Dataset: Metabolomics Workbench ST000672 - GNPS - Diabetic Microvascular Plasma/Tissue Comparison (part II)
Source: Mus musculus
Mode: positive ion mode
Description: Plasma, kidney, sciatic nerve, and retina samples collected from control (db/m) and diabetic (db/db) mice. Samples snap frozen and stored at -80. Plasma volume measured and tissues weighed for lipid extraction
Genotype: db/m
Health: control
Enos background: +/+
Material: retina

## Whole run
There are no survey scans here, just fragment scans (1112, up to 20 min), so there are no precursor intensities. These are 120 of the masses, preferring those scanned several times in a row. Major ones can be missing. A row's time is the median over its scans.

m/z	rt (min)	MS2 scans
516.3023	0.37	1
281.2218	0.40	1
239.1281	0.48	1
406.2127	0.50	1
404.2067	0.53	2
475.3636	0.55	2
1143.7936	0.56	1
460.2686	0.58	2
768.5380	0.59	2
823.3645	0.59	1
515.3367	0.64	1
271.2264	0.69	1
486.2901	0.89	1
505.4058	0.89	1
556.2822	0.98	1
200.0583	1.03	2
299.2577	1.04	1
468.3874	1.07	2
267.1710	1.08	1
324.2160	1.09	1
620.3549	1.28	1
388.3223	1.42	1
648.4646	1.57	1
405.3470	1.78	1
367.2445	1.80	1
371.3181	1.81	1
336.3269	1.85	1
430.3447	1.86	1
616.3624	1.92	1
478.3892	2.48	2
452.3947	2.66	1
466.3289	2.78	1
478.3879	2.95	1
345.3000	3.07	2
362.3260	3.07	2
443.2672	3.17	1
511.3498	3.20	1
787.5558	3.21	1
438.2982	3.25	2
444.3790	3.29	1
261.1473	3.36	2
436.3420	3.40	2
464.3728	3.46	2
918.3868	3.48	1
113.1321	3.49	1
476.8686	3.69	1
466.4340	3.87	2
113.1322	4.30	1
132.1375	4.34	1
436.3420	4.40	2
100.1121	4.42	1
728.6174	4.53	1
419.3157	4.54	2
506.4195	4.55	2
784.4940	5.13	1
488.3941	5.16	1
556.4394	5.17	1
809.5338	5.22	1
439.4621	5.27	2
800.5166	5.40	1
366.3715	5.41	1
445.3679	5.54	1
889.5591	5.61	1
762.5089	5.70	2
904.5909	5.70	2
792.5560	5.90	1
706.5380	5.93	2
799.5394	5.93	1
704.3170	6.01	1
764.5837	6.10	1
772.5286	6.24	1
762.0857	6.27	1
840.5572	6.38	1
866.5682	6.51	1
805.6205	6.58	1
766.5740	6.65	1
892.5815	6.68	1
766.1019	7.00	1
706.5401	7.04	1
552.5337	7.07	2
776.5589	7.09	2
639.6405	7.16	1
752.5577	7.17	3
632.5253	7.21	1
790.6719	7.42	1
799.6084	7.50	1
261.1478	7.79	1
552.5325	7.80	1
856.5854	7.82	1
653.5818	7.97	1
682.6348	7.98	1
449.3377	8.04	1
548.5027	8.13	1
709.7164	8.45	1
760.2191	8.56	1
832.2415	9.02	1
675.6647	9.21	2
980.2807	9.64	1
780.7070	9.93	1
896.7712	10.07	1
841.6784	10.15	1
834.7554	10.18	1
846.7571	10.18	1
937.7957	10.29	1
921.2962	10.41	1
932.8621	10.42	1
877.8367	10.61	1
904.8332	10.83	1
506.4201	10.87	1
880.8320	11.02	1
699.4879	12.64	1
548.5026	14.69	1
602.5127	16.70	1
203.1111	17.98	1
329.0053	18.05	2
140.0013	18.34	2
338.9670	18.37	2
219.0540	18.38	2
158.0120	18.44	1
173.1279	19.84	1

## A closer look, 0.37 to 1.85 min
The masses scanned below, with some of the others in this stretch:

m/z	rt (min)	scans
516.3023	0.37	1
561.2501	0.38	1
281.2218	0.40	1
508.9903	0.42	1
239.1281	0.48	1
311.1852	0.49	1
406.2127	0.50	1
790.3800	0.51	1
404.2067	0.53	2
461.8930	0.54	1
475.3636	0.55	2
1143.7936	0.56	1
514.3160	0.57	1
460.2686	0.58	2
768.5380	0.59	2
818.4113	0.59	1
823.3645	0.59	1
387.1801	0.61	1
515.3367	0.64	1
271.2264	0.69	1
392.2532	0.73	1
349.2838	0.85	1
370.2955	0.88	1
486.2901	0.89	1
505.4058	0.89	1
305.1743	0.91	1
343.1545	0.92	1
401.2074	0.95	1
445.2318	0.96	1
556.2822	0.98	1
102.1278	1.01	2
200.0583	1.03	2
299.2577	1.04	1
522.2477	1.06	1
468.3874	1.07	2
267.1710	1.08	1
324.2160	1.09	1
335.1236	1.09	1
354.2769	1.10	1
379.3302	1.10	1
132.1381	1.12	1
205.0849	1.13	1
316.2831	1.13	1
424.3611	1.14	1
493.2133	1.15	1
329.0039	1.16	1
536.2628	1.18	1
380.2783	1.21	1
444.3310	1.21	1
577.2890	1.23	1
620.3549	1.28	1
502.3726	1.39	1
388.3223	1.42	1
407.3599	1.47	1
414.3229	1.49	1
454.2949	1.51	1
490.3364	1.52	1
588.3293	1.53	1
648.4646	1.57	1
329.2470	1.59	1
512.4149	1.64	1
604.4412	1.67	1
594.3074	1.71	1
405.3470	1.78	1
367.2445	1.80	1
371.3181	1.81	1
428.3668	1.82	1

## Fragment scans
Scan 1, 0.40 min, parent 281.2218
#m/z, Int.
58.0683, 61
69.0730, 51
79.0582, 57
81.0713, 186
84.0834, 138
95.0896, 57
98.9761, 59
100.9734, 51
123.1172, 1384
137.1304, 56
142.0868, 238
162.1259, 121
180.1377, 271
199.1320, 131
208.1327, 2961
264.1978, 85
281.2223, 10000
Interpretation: Ion C16H29N2O2+, likely [M+H]+ of C16H28N2O2; structure open.
Assigned peaks: 123.1172 C9H15+; 142.0868 C7H12NO2+; 180.1377 C11H18NO+; 208.1327 C12H18NO2+ (C4H11N lost); 281.2223 C16H29N2O2+ (precursor)
Possible structures for C16H28N2O2 [M+H]+ (probability): CC(C)C1CC(=O)N(C2CC(C)(C)NC(C)(C)C2)C1=O: 23%; CCCC1CC(=O)N(C2CC(C)(C)NC(C)(C)C2)C1=O: 8%; other: 69%

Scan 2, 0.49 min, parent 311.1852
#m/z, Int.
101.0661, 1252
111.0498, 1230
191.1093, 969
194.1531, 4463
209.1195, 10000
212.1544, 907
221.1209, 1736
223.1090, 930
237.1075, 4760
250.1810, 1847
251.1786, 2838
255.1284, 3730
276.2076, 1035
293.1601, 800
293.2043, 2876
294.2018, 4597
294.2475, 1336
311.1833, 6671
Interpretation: Ion formula probably C17H27O5+. The call may need more than this one scan.

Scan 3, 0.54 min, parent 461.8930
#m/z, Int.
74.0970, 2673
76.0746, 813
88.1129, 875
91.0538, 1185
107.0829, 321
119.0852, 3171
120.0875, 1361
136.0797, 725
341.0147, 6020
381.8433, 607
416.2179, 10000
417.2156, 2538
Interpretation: Fragments with one fitting formula: 119.0852 C9H11+, 91.0538 C7H7+, 88.1129 C5H14N+, 76.0746 C3H10NO+, 74.0970 C4H12N+. No formula scored well. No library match.

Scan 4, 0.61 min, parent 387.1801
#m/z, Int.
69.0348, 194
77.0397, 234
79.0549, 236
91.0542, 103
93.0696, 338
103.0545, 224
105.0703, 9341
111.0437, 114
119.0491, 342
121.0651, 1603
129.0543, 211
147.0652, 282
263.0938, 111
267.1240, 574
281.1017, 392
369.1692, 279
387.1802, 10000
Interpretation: Ion C22H27O6+, likely [M+H]+ of C22H26O6; structure open.
Assigned peaks: 105.0703 C8H9+; 121.0651 C8H9O+; 267.1240 C14H19O5+; 281.1017 C14H17O6+; 387.1802 C22H27O6+ (precursor)
Possible structures for C22H26O6 [M+H]+ (probability): Cc1ccc(C2OC3COC(c4ccc(C)cc4)OC3C(C(O)CO)O2)cc1: 51%; Cc1ccc(C2OCC(C3OC(c4ccc(C)cc4)OC3C(O)CO)O2)cc1: 5%; Cc1ccc(C2OCC(C(O)C(O)C3COC(c4ccc(C)cc4)O3)O2)cc1: 4%; other: 40%

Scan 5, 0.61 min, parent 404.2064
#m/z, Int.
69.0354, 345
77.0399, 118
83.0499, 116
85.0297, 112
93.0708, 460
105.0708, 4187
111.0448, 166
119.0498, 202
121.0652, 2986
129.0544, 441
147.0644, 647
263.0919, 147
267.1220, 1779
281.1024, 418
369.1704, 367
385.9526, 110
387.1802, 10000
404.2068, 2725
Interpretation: Elutes with scan 4, and together they fit one molecule, C22H26O6, as [M+H]+ there and [M+NH4]+ here. That would make the ion C22H30NO6+.
Assigned peaks: 93.0708 C7H9+; 105.0708 C8H9+; 121.0652 C8H9O+; 129.0544 C6H9O3+; 147.0644 C6H11O4+; 267.1220 C14H19O5+; 281.1024 C14H17O6+; 387.1802 C22H27O6+ (NH3 lost); 404.2068 C22H30NO6+ (precursor)
Possible structures for C22H26O6 [M+NH4]+ (probability): Cc1ccc(C2OC3COC(c4ccc(C)cc4)OC3C(C(O)CO)O2)cc1: 47%; Cc1cccc(C2OC3COC(c4cccc(C)c4)OC3C(C(O)CO)O2)c1: 6%; Cc1ccccc1C1OC2COC(c3ccccc3C)OC2C(C(O)CO)O1: 5%; Cc1ccc(C2OCC(C3OC(c4ccc(C)cc4)OC3C(O)CO)O2)cc1: 4%; other: 38%

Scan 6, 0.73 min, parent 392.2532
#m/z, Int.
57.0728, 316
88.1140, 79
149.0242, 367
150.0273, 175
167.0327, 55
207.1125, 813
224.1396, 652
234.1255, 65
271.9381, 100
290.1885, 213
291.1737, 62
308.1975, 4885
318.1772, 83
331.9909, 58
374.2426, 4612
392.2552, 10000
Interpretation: Ion C21H34N3O4+, likely [M+H]+ of C21H33N3O4; structure open.
Assigned peaks: 149.0242 C8H5O3+; 207.1125 C11H15N2O2+; 224.1396 C11H18N3O2+; 308.1975 C16H26N3O3+ (C5H8O lost); 374.2426 C21H32N3O3+ (H2O lost); 392.2552 C21H34N3O4+ (precursor)
Possible structures for C21H33N3O4 [M+H]+ (probability): CC(C)(C)C(=O)Nc1cc(NC(=O)C(C)(C)C)c(O)c(NC(=O)C(C)(C)C)c1 (in silico): 4%; CC(C)CC(=O)Nc1cc(NC(=O)CC(C)C)c(O)c(NC(=O)CC(C)C)c1 (in silico): 4%; CCCCC(=O)Nc1cc(NC(=O)CCCC)c(O)c(NC(=O)CCCC)c1 (in silico): 3%; other: 89%

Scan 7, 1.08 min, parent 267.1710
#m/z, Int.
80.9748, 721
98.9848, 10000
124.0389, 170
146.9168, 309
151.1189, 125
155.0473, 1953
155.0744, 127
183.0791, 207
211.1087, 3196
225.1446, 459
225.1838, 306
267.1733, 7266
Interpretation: [M+H]+ of C12H27O4P: Tributyl phosphate, CCCCOP(=O)(OCCCC)OCCCC. Class: Organic phosphoric acids and derivatives.
Assigned peaks: 98.9848 H4O4P+; 155.0473 C4H12O4P+; 211.1087 C8H20O4P+ (C4H8 lost); 267.1733 C12H28O4P+ (precursor)
Possible structures for C12H27O4P [M+H]+ (probability): Tributyl phosphate, CCCCOP(=O)(OCCCC)OCCCC: 92%; other: 8%

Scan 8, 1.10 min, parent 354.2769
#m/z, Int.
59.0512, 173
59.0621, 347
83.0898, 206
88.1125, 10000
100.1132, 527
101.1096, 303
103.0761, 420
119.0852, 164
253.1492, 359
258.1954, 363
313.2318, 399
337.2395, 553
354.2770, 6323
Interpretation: Fragments with one fitting formula: 88.1125 C5H14N+. Candidate ion formulas, none certain: C24H36NO+ 0.25. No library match.

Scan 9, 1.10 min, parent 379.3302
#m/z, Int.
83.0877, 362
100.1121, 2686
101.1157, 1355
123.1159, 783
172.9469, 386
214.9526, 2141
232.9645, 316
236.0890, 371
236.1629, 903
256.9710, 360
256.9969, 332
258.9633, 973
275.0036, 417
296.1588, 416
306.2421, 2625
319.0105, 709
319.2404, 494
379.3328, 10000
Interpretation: Fragments with one fitting formula: 100.1121 C6H14N+. No formula scored well. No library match.

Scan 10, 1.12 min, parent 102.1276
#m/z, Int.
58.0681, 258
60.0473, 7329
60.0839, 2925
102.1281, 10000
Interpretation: Ion formula probably C6H16N+.

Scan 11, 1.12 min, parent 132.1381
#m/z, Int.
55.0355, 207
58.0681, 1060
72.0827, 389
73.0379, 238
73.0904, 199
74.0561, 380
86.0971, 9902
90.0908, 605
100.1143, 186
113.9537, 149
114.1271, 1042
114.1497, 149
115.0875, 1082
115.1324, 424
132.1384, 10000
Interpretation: Ion C7H18NO+, likely [M+H]+ of C7H17NO; structure open. Class: Organonitrogen compounds.
Assigned peaks: 86.0971 C5H12N+ (C2H6O lost); 90.0908 C4H12NO+ (C3H6 lost); 114.1271 C7H16N+ (H2O lost); 132.1384 C7H18NO+ (precursor)

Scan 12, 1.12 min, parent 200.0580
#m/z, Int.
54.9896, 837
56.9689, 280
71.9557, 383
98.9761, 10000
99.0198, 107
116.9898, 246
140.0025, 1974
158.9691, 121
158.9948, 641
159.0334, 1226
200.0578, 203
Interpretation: Reads as calcium adduct ion (CaC7H14NO3+).

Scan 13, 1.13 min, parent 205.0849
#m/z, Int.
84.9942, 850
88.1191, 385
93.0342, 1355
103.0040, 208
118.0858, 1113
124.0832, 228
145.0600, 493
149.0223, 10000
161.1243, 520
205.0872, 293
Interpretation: Tentatively Monobutyl phthalate, CCCCOC(=O)c1ccccc1C(=O)O or a related isomer (C12H14O4, [M+H-H2O]+). Class: Benzene and substituted derivatives. This scan alone may not settle the call.
Assigned peaks: 93.0342 C6H5O+; 149.0223 C8H5O3+ (C4H8 lost); 205.0872 C12H13O3+ (precursor)
Possible structures for C12H14O4 [M+H-H2O]+ (probability): Monobutyl phthalate, CCCCOC(=O)c1ccccc1C(=O)O: 46%; other: 54%

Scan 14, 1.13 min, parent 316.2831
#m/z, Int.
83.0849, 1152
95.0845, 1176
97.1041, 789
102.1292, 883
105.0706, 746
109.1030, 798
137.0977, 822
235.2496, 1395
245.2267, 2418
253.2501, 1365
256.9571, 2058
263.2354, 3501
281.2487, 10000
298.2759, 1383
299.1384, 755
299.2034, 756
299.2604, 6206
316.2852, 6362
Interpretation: Ion formula probably C18H38NO3+. Class: Fatty Acyls. This scan alone may not settle the call.
Assigned peaks: 83.0849 C6H11+; 95.0845 C7H11+; 105.0706 C8H9+; 245.2267 C18H29+; 263.2354 C18H31O+ (2 H2O + NH3 lost); 281.2487 C18H33O2+ (H2O + NH3 lost); 298.2759 C18H36NO2+ (H2O lost); 316.2852 C18H38NO3+ (precursor)
Possible structures for C18H34O3 [M+NH4]+ (probability): 12-Oxooctadecanoic acid, CCCCCCC(=O)CCCCCCCCCCC(=O)O: 29%; 10-Oxooctadecanoic acid, CCCCCCCCC(=O)CCCCCCCCC(=O)O: 9%; 9-Oxooctadecanoic acid, CCCCCCCCCC(=O)CCCCCCCC(=O)O: 5%; 8-oxo-octadecanoic acid, CCCCCCCCCCC(=O)CCCCCCC(=O)O: 3%; other: 54%

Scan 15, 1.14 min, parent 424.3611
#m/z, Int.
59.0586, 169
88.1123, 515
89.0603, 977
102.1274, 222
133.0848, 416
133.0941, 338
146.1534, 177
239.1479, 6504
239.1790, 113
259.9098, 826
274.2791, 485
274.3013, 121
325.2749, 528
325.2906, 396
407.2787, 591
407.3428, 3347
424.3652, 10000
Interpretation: [M+NH4]+ of C22H46O6: Laureth-5, CCCCCCCCCCCCOCCOCCOCCOCCOCCO, or an isomer much like it. Class: Organooxygen compounds.
Assigned peaks: 239.1479 C10H23O6+; 325.2749 C20H37O3+; 424.3652 C22H50NO6+ (precursor)
Possible structures for C22H46O6 [M+NH4]+ (probability): Laureth-5, CCCCCCCCCCCCOCCOCCOCCOCCOCCO: 37%; CCCCCCCCCCC(C)OCCOCCOCCOCCOCCO: 4%; other: 59%

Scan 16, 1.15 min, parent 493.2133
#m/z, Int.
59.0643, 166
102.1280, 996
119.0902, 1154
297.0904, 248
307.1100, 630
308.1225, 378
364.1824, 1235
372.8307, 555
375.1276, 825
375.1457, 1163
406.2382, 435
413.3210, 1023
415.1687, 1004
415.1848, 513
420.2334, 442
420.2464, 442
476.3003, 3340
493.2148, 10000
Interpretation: Mass differences fit C6H6 to 415.1687. Fragments with one fitting formula: 102.1280 C6H16N+. No formula scored well. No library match.

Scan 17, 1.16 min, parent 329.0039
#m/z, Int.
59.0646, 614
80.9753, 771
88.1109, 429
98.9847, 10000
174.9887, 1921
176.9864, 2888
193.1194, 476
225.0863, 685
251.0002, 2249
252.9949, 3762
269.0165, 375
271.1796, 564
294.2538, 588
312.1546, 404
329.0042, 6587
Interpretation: No formula scored well. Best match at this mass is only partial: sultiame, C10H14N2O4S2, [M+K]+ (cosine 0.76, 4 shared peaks).

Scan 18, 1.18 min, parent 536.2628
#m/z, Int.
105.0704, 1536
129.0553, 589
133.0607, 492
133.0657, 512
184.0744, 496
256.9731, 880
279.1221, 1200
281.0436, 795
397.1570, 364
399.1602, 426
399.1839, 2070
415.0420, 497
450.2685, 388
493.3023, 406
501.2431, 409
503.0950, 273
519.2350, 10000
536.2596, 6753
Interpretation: Mass differences fit NH3 to 519.2350. Fragments with one fitting formula: 129.0553 C6H9O3+, 105.0704 C8H9+. No formula scored well. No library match.

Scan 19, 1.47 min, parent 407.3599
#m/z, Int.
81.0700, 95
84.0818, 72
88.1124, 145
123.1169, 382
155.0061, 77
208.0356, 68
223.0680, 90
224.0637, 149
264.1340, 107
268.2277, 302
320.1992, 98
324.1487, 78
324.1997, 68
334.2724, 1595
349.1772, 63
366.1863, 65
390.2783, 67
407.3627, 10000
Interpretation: Ion formula probably C25H47N2O2+. This scan alone may not settle the call.
Assigned peaks: 81.0700 C6H9+; 84.0818 C5H10N+; 88.1124 C5H14N+; 123.1169 C9H15+; 268.2277 C16H30NO2+; 334.2724 C21H36NO2+ (C4H11N lost); 407.3627 C25H47N2O2+ (precursor)
Possible structures for C25H46N2O2 [M+H]+ (probability): CCCCCCCCCCCCC1CC(=O)N(C2CC(C)(C)NC(C)(C)C2)C1=O: 18%; CCCCCCCCCCCCn1c(O)cc(C2CC(C)(C)NC(C)(C)C2)c1O: 8%; CCC(C)(C)C1C(=O)N(C2CC(C)(C)NC(C)(C)C2)C(=O)C1CC(C)C(C)(C)C: 4%; CCCCCCCCCCCCC1CC(=O)N(C2(C)CC(C)NC(C)(C)C2)C1=O: 3%; other: 67%

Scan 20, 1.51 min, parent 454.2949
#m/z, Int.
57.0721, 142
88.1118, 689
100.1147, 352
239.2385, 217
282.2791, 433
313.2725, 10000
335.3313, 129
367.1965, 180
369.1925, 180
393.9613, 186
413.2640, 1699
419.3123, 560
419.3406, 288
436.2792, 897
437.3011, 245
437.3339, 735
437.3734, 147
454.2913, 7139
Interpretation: [M+H]+ of LPE 16:0, C21H44NO7P (rule-based lipid annotation).
Assigned peaks: 88.1118 C5H14N+; 282.2791 C18H36NO+; 313.2725 C19H37O3+; 413.2640 C19H42O7P+ (C2H3N lost); 436.2792 C21H43NO6P+ (H2O lost); 454.2913 C21H45NO7P+ (precursor)

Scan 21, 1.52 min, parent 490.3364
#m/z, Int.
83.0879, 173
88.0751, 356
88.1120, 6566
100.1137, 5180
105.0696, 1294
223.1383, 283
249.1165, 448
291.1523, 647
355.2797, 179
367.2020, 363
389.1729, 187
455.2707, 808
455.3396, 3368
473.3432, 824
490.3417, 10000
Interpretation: Fragments with one fitting formula: 105.0696 C8H9+, 88.1120 C5H14N+, 88.0751 C4H10NO+. No formula scored well. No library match.

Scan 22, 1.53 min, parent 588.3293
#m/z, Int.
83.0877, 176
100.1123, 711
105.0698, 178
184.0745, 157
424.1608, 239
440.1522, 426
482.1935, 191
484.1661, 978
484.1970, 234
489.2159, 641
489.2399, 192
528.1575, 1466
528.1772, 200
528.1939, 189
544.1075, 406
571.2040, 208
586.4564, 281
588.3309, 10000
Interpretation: Fragments with one fitting formula: 105.0698 C8H9+, 100.1123 C6H14N+. No formula scored well. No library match.

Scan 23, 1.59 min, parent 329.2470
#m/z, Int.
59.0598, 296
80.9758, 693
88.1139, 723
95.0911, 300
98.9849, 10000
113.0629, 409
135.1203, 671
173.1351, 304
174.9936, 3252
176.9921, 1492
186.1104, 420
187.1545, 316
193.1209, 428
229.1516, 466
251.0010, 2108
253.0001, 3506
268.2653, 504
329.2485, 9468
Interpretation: Ion formula probably C22H33O2+. The call may need more than this one scan.

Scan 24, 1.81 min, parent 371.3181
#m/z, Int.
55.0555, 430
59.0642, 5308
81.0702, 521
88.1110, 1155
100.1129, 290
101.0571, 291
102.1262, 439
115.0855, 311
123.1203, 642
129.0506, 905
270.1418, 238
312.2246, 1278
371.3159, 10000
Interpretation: Fragments with one fitting formula: 115.0855 C5H11N2O+, 100.1129 C6H14N+, 88.1110 C5H14N+, 81.0702 C6H9+. No formula scored well. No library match.

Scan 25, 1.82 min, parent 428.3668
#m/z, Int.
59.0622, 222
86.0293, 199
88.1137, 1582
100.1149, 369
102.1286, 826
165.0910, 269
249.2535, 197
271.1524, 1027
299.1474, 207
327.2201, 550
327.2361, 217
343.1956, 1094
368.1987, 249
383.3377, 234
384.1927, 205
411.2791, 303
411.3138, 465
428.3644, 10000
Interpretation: Fragments with one fitting formula: 102.1286 C6H16N+. No formula scored well. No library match.

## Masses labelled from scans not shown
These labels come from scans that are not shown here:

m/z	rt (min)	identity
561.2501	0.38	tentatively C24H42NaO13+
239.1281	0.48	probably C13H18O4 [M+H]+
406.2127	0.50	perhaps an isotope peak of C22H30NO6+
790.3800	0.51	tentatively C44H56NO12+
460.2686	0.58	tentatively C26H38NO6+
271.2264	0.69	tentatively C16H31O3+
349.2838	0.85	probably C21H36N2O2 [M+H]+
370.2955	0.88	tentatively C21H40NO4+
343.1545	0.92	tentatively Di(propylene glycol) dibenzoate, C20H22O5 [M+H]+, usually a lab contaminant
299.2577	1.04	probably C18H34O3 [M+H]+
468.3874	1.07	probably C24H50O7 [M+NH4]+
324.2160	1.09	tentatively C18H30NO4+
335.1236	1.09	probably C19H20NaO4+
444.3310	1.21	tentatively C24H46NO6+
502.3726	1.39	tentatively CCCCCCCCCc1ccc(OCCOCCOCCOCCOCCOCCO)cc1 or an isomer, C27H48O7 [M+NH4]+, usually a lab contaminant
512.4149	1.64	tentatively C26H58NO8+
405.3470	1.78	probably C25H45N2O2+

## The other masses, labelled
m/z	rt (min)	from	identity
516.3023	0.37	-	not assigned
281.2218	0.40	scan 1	probably C16H28N2O2 [M+H]+
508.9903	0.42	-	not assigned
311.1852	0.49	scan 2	tentatively C17H27O5+
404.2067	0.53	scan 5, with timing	probably [M+NH4]+ of the molecule that gives 387.1801 (C22H26O6)
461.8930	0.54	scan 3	not assigned
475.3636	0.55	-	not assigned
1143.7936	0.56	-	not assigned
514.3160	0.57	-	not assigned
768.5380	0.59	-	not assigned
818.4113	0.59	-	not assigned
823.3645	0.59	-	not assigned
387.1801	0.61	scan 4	probably C22H26O6 [M+H]+
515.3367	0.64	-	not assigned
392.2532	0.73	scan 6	probably C21H33N3O4 [M+H]+
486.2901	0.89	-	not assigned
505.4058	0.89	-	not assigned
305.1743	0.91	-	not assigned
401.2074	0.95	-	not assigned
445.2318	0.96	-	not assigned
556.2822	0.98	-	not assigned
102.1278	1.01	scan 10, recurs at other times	tentatively C6H16N+ (perhaps background, or a peak's tail)
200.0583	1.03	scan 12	probably a calcium adduct ion
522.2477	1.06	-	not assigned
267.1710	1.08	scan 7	Tributyl phosphate, C12H27O4P [M+H]+, usually a lab contaminant
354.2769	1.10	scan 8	not assigned
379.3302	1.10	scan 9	not assigned
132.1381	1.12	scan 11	probably C7H17NO [M+H]+
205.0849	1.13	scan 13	tentatively Monobutyl phthalate or an isomer, C12H14O4 [M+H-H2O]+, usually a lab contaminant
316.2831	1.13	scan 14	tentatively C18H38NO3+
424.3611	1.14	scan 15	Laureth-5 or an isomer, C22H46O6 [M+NH4]+, usually a lab contaminant
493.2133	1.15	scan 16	not assigned
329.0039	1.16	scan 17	not assigned
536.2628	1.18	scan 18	not assigned
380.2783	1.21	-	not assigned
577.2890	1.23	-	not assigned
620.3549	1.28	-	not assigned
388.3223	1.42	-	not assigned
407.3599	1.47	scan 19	tentatively C25H47N2O2+
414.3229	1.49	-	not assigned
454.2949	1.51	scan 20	LPE 16:0, C21H44NO7P [M+H]+
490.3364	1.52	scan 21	not assigned
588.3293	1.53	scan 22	not assigned
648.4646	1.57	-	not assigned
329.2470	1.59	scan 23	tentatively C22H33O2+
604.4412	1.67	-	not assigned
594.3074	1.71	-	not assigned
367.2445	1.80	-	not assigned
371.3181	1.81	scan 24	not assigned
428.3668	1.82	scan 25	not assigned

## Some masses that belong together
- At 0.61 min, 2 masses probably come from one molecule, C22H26O6: 387.1801 [M+H]+ and 404.2067 [M+NH4]+.